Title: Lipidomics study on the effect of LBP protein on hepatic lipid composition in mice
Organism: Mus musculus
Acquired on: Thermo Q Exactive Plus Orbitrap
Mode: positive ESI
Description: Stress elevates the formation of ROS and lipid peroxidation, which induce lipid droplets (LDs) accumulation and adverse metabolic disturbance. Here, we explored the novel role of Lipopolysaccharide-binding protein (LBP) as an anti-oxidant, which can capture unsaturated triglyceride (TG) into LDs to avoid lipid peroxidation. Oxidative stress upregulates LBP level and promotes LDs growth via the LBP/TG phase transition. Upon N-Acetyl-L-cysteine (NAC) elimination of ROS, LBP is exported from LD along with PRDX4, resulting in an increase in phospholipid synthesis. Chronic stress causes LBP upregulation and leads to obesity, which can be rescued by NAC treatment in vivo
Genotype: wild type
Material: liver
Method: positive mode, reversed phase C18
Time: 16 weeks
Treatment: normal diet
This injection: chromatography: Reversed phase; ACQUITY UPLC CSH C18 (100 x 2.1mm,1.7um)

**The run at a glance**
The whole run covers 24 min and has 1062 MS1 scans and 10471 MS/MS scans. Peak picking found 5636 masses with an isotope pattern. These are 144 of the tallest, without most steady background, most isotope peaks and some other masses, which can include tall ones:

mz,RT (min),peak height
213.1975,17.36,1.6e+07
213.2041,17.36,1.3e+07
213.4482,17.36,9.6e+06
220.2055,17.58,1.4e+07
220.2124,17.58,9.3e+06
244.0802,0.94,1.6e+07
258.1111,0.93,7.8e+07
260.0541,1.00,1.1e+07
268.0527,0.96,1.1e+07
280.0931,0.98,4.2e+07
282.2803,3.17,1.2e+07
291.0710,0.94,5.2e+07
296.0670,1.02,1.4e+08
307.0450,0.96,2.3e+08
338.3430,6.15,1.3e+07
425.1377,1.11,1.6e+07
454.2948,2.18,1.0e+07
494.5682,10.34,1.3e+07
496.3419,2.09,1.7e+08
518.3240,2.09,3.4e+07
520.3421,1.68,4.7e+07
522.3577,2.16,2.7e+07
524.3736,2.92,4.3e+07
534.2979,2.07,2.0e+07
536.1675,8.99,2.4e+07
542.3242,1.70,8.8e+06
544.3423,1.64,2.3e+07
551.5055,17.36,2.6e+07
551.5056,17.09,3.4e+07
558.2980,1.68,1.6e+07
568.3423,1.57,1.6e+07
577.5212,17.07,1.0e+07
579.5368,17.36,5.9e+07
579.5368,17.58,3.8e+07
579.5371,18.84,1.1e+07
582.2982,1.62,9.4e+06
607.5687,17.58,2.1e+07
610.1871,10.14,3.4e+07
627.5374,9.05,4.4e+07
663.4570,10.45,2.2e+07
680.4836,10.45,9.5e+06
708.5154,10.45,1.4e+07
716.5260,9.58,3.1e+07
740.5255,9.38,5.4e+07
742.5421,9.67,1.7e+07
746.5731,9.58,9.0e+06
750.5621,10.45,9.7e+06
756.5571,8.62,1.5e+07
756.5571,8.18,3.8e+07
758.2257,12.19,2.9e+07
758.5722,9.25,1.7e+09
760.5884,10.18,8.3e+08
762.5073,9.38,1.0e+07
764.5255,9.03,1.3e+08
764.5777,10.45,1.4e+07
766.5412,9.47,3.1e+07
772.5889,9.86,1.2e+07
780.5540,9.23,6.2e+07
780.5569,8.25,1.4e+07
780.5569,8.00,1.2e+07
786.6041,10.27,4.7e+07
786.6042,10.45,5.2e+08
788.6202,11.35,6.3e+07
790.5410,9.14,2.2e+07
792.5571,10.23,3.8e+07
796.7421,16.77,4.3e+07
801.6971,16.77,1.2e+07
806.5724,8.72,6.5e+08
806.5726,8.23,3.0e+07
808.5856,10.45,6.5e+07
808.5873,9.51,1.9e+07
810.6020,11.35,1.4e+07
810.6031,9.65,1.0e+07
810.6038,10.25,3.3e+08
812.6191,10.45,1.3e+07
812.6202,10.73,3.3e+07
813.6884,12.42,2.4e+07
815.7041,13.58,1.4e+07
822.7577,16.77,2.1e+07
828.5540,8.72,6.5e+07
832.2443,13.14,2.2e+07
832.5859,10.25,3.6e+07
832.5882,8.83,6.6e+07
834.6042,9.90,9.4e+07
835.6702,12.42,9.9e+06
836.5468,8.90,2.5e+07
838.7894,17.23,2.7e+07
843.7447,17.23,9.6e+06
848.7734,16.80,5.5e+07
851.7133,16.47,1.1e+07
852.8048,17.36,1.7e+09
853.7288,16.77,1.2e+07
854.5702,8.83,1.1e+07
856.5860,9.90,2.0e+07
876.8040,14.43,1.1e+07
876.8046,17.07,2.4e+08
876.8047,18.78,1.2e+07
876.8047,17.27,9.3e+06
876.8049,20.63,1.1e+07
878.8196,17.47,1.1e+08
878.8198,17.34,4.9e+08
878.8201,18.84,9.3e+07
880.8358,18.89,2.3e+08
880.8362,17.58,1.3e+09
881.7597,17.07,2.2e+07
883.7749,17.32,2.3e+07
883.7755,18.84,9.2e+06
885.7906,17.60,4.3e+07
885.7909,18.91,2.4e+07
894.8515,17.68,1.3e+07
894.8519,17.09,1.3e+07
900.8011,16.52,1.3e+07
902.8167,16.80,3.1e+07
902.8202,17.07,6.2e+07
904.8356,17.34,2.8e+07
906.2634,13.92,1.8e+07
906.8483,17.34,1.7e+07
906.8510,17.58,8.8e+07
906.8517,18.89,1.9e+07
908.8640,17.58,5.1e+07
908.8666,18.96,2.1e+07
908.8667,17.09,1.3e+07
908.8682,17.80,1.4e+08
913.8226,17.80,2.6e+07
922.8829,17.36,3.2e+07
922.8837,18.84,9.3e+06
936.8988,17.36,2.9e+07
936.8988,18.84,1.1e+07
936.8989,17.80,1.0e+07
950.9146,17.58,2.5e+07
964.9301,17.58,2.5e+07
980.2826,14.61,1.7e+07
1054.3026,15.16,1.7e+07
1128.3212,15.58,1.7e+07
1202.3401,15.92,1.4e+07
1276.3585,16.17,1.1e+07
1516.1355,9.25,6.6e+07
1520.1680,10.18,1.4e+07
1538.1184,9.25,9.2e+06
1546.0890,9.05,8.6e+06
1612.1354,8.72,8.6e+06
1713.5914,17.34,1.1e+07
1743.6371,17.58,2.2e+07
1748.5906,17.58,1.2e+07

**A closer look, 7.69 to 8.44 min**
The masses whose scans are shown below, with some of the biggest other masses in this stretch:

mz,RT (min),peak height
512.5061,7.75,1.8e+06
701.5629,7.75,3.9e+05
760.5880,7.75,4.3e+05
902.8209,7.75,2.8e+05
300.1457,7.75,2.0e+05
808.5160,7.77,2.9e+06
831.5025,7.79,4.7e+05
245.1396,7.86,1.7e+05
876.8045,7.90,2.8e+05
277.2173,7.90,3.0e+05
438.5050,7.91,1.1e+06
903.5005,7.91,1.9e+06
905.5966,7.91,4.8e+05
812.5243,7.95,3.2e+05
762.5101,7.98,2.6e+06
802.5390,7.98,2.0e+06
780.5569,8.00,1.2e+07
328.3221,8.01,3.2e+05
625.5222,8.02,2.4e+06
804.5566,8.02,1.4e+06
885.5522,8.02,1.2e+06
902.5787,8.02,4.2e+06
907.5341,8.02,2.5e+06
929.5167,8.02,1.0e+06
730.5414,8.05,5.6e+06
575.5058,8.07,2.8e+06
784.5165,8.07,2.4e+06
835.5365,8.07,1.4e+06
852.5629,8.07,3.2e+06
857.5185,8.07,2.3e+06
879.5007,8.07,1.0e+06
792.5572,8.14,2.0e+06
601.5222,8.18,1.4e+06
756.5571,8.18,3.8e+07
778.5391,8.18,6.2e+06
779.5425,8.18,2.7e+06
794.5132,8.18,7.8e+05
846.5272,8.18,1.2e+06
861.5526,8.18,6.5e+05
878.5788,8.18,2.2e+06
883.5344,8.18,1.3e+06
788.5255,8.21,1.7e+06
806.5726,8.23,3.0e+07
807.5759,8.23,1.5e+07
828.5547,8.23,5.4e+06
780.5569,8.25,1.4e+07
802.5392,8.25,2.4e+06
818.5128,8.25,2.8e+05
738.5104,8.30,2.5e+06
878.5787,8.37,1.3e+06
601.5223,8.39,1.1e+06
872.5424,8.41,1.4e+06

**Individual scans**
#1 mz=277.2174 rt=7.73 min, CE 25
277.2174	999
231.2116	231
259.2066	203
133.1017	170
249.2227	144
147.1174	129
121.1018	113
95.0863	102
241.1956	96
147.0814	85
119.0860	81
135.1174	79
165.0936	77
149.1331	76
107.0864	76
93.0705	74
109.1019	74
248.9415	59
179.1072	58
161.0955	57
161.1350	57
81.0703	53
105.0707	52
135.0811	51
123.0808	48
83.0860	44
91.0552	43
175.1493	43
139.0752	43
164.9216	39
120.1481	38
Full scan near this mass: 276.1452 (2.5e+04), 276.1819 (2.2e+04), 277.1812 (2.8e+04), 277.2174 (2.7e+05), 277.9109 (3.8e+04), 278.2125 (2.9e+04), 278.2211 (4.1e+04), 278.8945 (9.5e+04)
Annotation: Ion formula C18H29O2+; adduct and structure open. (p = 1.00).
Peak formulas, by exact mass: 277.2174 = precursor; 249.2227 = C17H29O+ (CO lost); 175.1493 = C13H19+; 149.1331 = C11H17+; 147.1174 = C11H15+; 147.0814 = C10H11O+; 135.1174 = C10H15+; 135.0811 = C9H11O+; 133.1017 = C10H13+; 123.0808 = C8H11O+; 121.1018 = C9H13+; 119.0860 = C9H11+; 109.1019 = C8H13+; 107.0864 = C8H11+; 105.0707 = C8H9+; 95.0863 = C7H11+; 93.0705 = C7H9+; 91.0552 = C7H7+; 83.0860 = C6H11+; 81.0703 = C6H9+

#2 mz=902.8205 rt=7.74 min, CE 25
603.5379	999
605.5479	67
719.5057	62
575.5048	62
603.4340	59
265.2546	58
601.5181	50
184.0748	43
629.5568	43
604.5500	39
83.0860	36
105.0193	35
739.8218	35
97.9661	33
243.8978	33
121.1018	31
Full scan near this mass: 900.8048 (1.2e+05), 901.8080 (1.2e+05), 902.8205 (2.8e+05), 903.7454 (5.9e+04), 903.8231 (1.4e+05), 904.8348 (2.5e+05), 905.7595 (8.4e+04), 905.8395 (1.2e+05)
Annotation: triacylglycerol; TG 54:3; C57H104O6; [M+NH4]+. Only the total of carbons and double bonds is known.
Peak formulas, by exact mass: 629.5568 = C41H73O4+; 603.5379 = C39H71O4+; 265.2546 = C18H33O+

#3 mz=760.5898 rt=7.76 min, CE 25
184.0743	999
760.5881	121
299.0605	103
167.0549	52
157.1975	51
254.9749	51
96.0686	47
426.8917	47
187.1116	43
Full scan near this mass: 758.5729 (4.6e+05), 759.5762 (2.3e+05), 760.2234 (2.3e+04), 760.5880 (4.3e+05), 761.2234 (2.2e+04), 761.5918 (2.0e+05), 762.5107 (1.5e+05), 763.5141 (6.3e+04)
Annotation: Lipid: PC 34:1 (C42H82NO8P, [M+H]+).
Peak formulas, by exact mass: 760.5881 = precursor; 184.0743 = C5H15NO4P+

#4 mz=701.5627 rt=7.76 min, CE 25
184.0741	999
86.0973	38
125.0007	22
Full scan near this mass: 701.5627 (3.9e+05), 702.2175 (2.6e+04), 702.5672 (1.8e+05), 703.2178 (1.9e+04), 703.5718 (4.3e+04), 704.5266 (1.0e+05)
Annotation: C39H78N2O6P+; most likely C39H77N2O6P as [M+H]+. No structure assigned. (p = 1.00). Likely class: Sphingolipids.
Peak formulas, by exact mass: 184.0741 = C5H15NO4P+

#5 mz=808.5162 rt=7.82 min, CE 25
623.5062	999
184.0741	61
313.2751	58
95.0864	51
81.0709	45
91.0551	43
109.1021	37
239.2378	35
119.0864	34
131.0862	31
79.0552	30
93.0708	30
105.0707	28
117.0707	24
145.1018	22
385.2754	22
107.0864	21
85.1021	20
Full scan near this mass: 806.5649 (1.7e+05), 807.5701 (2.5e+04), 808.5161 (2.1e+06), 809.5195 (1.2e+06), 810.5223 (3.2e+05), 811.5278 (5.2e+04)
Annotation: [M+H]+ of PS 38:6, C44H74NO10P (rule-based lipid annotation). Only the total of carbons and double bonds is known.
Peak formulas, by exact mass: 95.0864 = C7H11+; 91.0551 = C7H7+; 81.0709 = C6H9+

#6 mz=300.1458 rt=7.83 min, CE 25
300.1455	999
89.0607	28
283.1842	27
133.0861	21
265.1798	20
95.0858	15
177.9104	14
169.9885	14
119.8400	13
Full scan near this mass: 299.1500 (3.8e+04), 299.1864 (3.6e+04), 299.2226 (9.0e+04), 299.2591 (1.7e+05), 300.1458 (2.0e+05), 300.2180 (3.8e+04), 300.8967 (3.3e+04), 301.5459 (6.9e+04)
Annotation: Tentative composition C14H22NO6+. The call may need more than this one scan.

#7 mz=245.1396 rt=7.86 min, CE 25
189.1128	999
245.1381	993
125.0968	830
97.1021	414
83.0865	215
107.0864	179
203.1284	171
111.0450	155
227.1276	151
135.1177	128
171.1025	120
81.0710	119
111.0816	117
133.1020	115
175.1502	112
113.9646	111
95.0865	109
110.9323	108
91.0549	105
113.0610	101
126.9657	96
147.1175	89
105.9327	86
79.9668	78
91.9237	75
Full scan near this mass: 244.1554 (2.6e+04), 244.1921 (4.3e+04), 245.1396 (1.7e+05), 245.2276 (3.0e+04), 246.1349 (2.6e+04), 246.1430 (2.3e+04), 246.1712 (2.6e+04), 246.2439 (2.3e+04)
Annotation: Mass differences fit C6H10O5 to 83.0865. Fragments with one fitting formula: 135.1177 C10H15+, 125.0968 C8H13O+, 113.0610 C6H9O2+, 111.0816 C7H11O+, 111.0450 C6H7O2+, 107.0864 C8H11+, 97.1021 C7H13+, 95.0865 C7H11+, 83.0865 C6H11+, 81.0710 C6H9+.

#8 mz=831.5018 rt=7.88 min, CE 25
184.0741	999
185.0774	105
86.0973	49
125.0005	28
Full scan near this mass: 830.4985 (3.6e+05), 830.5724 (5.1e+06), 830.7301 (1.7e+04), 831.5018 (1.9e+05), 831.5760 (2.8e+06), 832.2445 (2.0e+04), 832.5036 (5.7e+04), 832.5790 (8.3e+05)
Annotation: Ion formula C44H74NNaO10P+; adduct and structure open. (p = 0.94) Likely class: Glycerophospholipids. The selected precursor is its M+1 isotope peak. The spectrum may be mixed.

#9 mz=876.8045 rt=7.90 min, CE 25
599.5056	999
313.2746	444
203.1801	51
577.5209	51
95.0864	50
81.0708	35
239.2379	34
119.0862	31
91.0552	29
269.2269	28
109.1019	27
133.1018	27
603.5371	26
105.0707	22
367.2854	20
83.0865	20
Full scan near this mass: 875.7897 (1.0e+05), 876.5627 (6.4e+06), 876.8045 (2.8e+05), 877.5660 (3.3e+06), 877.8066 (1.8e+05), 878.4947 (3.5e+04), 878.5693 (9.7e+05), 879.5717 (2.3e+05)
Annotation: Tentative composition C55H106NO6+. The call may need more than this one scan. Some main peaks are unassigned, so the spectrum may be mixed. The spectrum may be mixed.

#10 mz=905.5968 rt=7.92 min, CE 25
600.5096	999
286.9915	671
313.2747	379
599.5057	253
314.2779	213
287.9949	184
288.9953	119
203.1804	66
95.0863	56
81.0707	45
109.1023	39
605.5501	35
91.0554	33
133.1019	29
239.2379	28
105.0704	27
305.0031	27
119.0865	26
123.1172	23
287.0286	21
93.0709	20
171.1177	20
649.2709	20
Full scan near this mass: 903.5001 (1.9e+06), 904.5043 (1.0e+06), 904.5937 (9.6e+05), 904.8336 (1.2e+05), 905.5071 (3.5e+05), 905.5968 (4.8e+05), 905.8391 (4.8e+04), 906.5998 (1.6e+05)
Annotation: Likely the lipid PI 38:4 (C47H83O13P, [M+NH4]+). The selected precursor is its M+1 isotope peak. (p = 0.88)

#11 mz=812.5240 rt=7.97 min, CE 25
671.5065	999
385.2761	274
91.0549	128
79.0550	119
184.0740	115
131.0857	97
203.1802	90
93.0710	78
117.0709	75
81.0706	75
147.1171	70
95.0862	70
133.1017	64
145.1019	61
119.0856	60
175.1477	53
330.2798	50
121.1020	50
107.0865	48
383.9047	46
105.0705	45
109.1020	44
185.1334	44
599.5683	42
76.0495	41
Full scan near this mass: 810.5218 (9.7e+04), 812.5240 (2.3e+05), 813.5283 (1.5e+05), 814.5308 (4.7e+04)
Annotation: Ion formula C47H75NO8P+; adduct and structure open.

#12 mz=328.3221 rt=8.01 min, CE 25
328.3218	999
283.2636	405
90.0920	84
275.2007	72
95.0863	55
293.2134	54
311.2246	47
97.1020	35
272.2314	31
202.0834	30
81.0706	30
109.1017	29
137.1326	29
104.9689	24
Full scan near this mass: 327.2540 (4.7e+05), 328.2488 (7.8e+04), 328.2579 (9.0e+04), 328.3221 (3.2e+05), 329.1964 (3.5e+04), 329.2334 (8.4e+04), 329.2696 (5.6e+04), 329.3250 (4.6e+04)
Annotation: Fragments with one fitting formula: 109.1017 C8H13+, 97.1020 C7H13+, 95.0863 C7H11+, 90.0920 C4H12NO+, 81.0706 C6H9+.

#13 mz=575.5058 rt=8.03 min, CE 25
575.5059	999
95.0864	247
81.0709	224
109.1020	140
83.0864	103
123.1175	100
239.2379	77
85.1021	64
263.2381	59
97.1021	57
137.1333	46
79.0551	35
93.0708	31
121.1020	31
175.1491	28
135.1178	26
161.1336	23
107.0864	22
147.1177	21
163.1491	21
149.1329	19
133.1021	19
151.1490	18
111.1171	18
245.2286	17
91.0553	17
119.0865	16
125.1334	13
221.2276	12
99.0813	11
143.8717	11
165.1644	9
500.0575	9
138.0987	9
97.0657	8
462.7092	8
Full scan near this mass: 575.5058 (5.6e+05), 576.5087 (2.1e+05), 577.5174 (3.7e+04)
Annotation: Tentative composition C37H67O4+. The call may need more than this one scan. (p = 0.76).
Peak formulas, by exact mass: 575.5059 = precursor; 245.2286 = C18H29+; 221.2276 = C16H29+; 175.1491 = C13H19+; 163.1491 = C12H19+; 161.1336 = C12H17+; 151.1490 = C11H19+; 149.1329 = C11H17+; 147.1177 = C11H15+; 137.1333 = C10H17+; 135.1178 = C10H15+; 133.1021 = C10H13+; 125.1334 = C9H17+; 123.1175 = C9H15+; 121.1020 = C9H13+; 119.0865 = C9H11+; 111.1171 = C8H15+; 109.1020 = C8H13+; 107.0864 = C8H11+; 99.0813 = C6H11O+; 97.1021 = C7H13+; 95.0864 = C7H11+; 93.0708 = C7H9+; 91.0553 = C7H7+; 85.1021 = C6H13+; 83.0864 = C6H11+; 81.0709 = C6H9+; 79.0551 = C6H7+

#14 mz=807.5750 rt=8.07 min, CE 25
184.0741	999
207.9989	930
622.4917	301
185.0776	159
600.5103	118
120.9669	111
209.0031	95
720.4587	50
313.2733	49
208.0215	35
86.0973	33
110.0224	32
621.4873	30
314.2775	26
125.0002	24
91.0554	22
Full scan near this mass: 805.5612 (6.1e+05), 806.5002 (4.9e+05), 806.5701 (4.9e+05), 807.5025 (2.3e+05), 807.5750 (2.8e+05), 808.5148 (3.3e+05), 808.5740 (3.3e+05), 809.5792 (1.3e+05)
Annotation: A weak lead: PC 38:6, C46H80NO8P, [M+H]+. The selected precursor is its M+1 isotope peak. (p = 0.56)

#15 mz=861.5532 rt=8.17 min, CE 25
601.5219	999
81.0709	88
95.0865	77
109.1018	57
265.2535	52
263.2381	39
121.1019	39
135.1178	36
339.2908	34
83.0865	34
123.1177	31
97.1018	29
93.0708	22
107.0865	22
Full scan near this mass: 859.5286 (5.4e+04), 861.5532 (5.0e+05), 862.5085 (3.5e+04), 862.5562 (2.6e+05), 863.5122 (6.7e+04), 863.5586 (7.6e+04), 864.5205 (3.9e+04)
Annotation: Ion formula C45H82O13P+; adduct and structure open.

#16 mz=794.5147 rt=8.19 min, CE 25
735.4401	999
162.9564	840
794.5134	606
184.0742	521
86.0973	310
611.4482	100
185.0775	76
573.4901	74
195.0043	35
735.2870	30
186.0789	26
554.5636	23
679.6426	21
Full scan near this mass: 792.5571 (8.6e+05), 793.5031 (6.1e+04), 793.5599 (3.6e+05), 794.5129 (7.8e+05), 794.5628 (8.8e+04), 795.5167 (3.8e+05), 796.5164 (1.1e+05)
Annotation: Likely the lipid PC 34:3 (C42H78NO8P, [M+K]+). (p = 0.76).
Peak formulas, by exact mass: 794.5134 = precursor; 735.4401 = C39H69KO8P+ (C3H9N lost); 162.9564 = C2H5KO4P+; 86.0973 = C5H12N+

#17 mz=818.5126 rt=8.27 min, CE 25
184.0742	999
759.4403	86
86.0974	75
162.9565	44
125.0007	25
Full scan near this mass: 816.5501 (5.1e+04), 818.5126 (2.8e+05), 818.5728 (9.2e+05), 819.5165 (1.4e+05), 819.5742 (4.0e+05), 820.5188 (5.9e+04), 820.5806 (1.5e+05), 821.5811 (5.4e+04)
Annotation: Likely the lipid PC 36:5 (C44H78NO8P, [M+K]+). This ion alone may not settle the call. (p = 0.88) The spectrum may be mixed.
Peak formulas, by exact mass: 759.4403 = C41H69KO8P+ (C3H9N lost); 162.9565 = C2H5KO4P+; 86.0974 = C5H12N+

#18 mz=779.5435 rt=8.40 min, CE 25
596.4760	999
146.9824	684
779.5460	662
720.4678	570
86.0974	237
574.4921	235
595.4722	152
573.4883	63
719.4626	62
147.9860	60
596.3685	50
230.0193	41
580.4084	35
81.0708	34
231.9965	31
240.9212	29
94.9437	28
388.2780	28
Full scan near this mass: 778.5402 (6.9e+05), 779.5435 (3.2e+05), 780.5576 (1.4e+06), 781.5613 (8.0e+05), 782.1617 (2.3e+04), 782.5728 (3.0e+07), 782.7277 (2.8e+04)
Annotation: Tentative composition C44H77NO8P+. The selected precursor is its M+1 isotope peak. (p = 0.73)

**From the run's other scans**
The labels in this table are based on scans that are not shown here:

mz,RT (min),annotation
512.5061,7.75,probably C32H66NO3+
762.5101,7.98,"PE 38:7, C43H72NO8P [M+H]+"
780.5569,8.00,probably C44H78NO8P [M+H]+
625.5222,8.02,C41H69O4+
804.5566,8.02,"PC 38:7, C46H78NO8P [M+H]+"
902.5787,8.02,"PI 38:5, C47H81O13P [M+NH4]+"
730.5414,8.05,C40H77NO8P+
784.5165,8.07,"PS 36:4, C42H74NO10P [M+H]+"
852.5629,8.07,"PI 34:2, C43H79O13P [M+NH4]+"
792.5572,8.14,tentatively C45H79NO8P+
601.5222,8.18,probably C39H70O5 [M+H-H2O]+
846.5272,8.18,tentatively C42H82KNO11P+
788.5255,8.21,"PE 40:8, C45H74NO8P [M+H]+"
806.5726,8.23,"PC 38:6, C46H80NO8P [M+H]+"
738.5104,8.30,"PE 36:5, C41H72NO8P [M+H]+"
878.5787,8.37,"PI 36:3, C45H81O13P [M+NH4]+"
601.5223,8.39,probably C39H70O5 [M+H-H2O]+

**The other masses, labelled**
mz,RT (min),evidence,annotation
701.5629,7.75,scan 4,probably C39H77N2O6P [M+H]+
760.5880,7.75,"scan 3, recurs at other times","PC 34:1, C42H82NO8P [M+H]+ (perhaps background, or a peak's tail)"
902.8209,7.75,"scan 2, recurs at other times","TG 54:3, C57H104O6 [M+NH4]+ (perhaps background, or a peak's tail)"
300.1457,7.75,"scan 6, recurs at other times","tentatively C14H22NO6+ (perhaps background, or a peak's tail)"
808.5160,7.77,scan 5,"PS 38:6, C44H74NO10P [M+H]+"
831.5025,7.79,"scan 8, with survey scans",probably an isotope peak of 830.4990
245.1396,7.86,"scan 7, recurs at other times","no label (perhaps background, or a peak's tail)"
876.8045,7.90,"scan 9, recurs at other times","tentatively C55H106NO6+ (the spectrum may be mixed) (perhaps background, or a peak's tail)"
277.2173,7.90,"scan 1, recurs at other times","C18H29O2+ (perhaps background, or a peak's tail)"
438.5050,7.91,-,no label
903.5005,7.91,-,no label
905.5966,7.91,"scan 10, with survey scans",probably an isotope peak of 904.5901
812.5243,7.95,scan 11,probably C47H75NO8P+
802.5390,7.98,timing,probably [M+Na]+ of the molecule that gives 780.5569 (C44H78NO8P)
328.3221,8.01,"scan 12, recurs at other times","no label (perhaps background, or a peak's tail)"
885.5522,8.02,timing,probably [M+H]+ of the molecule that gives 902.5787 (PI 38:5)
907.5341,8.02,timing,probably [M+Na]+ of the molecule that gives 902.5787 (PI 38:5)
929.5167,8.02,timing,probably [M+2Na-H]+ of the molecule that gives 902.5787 (PI 38:5)
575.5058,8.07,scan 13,tentatively C37H67O4+
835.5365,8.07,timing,probably [M+H]+ of the molecule that gives 852.5629 (PI 34:2)
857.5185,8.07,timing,probably [M+Na]+ of the molecule that gives 852.5629 (PI 34:2)
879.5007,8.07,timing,probably [M+2Na-H]+ of the molecule that gives 852.5629 (PI 34:2)
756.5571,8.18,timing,probably [M+H]+ of the molecule that gives 794.5132 (likely PC 34:3)
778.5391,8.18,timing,probably [M+Na]+ of the molecule that gives 794.5132 (likely PC 34:3)
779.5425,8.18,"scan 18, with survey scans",probably an isotope peak of 778.5391
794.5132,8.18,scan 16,"likely PC 34:3, C42H78NO8P [M+K]+"
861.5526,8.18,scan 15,"probably C45H82O13P+, which with 883.5344 and 878.5788 fits [M+H]+ of C45H81O13P"
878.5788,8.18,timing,probably [M+NH4]+ of the molecule that gives 861.5526 (C45H81O13P)
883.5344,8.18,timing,probably [M+Na]+ of the molecule that gives 861.5526 (C45H81O13P)
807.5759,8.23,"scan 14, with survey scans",probably an isotope peak of 806.5726
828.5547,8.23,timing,probably [M+Na]+ of the molecule that gives 806.5726 (PC 38:6)
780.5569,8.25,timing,probably [M+H]+ of the molecule that gives 818.5128 (likely PC 36:5)
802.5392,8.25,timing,probably [M+Na]+ of the molecule that gives 818.5128 (likely PC 36:5)
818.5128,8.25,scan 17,"likely PC 36:5, C44H78NO8P [M+K]+ (the spectrum may be mixed)"
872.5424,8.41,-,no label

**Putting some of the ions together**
- At 8.00 min, 2 masses probably come from one molecule, C44H78NO8P: 780.5569 [M+H]+ and 802.5390 [M+Na]+.
- At 8.02 min, 4 masses probably come from one molecule, PI 38:5 (C47H81O13P): 902.5787 [M+NH4]+, 885.5522 [M+H]+, 907.5341 [M+Na]+ and 929.5167 [M+2Na-H]+.
- At 8.07 min, 4 masses probably come from one molecule, PI 34:2 (C43H79O13P): 852.5629 [M+NH4]+, 835.5365 [M+H]+, 857.5185 [M+Na]+ and 879.5007 [M+2Na-H]+.
- At 8.18 min, 3 masses probably come from one molecule, likely PC 34:3 (C42H78NO8P): 794.5132 [M+K]+, 756.5571 [M+H]+ and 778.5391 [M+Na]+.
- At 8.18 min, 3 masses probably come from one molecule, C45H81O13P: 861.5526 [M+H]+, 883.5344 [M+Na]+ and 878.5788 [M+NH4]+.
- At 8.23 min, 2 masses probably come from one molecule, PC 38:6 (C46H80NO8P): 806.5726 [M+H]+ and 828.5547 [M+Na]+.
- At 8.25 min, 3 masses probably come from one molecule, likely PC 36:5 (C44H78NO8P): 818.5128 [M+K]+, 780.5569 [M+H]+ and 802.5392 [M+Na]+.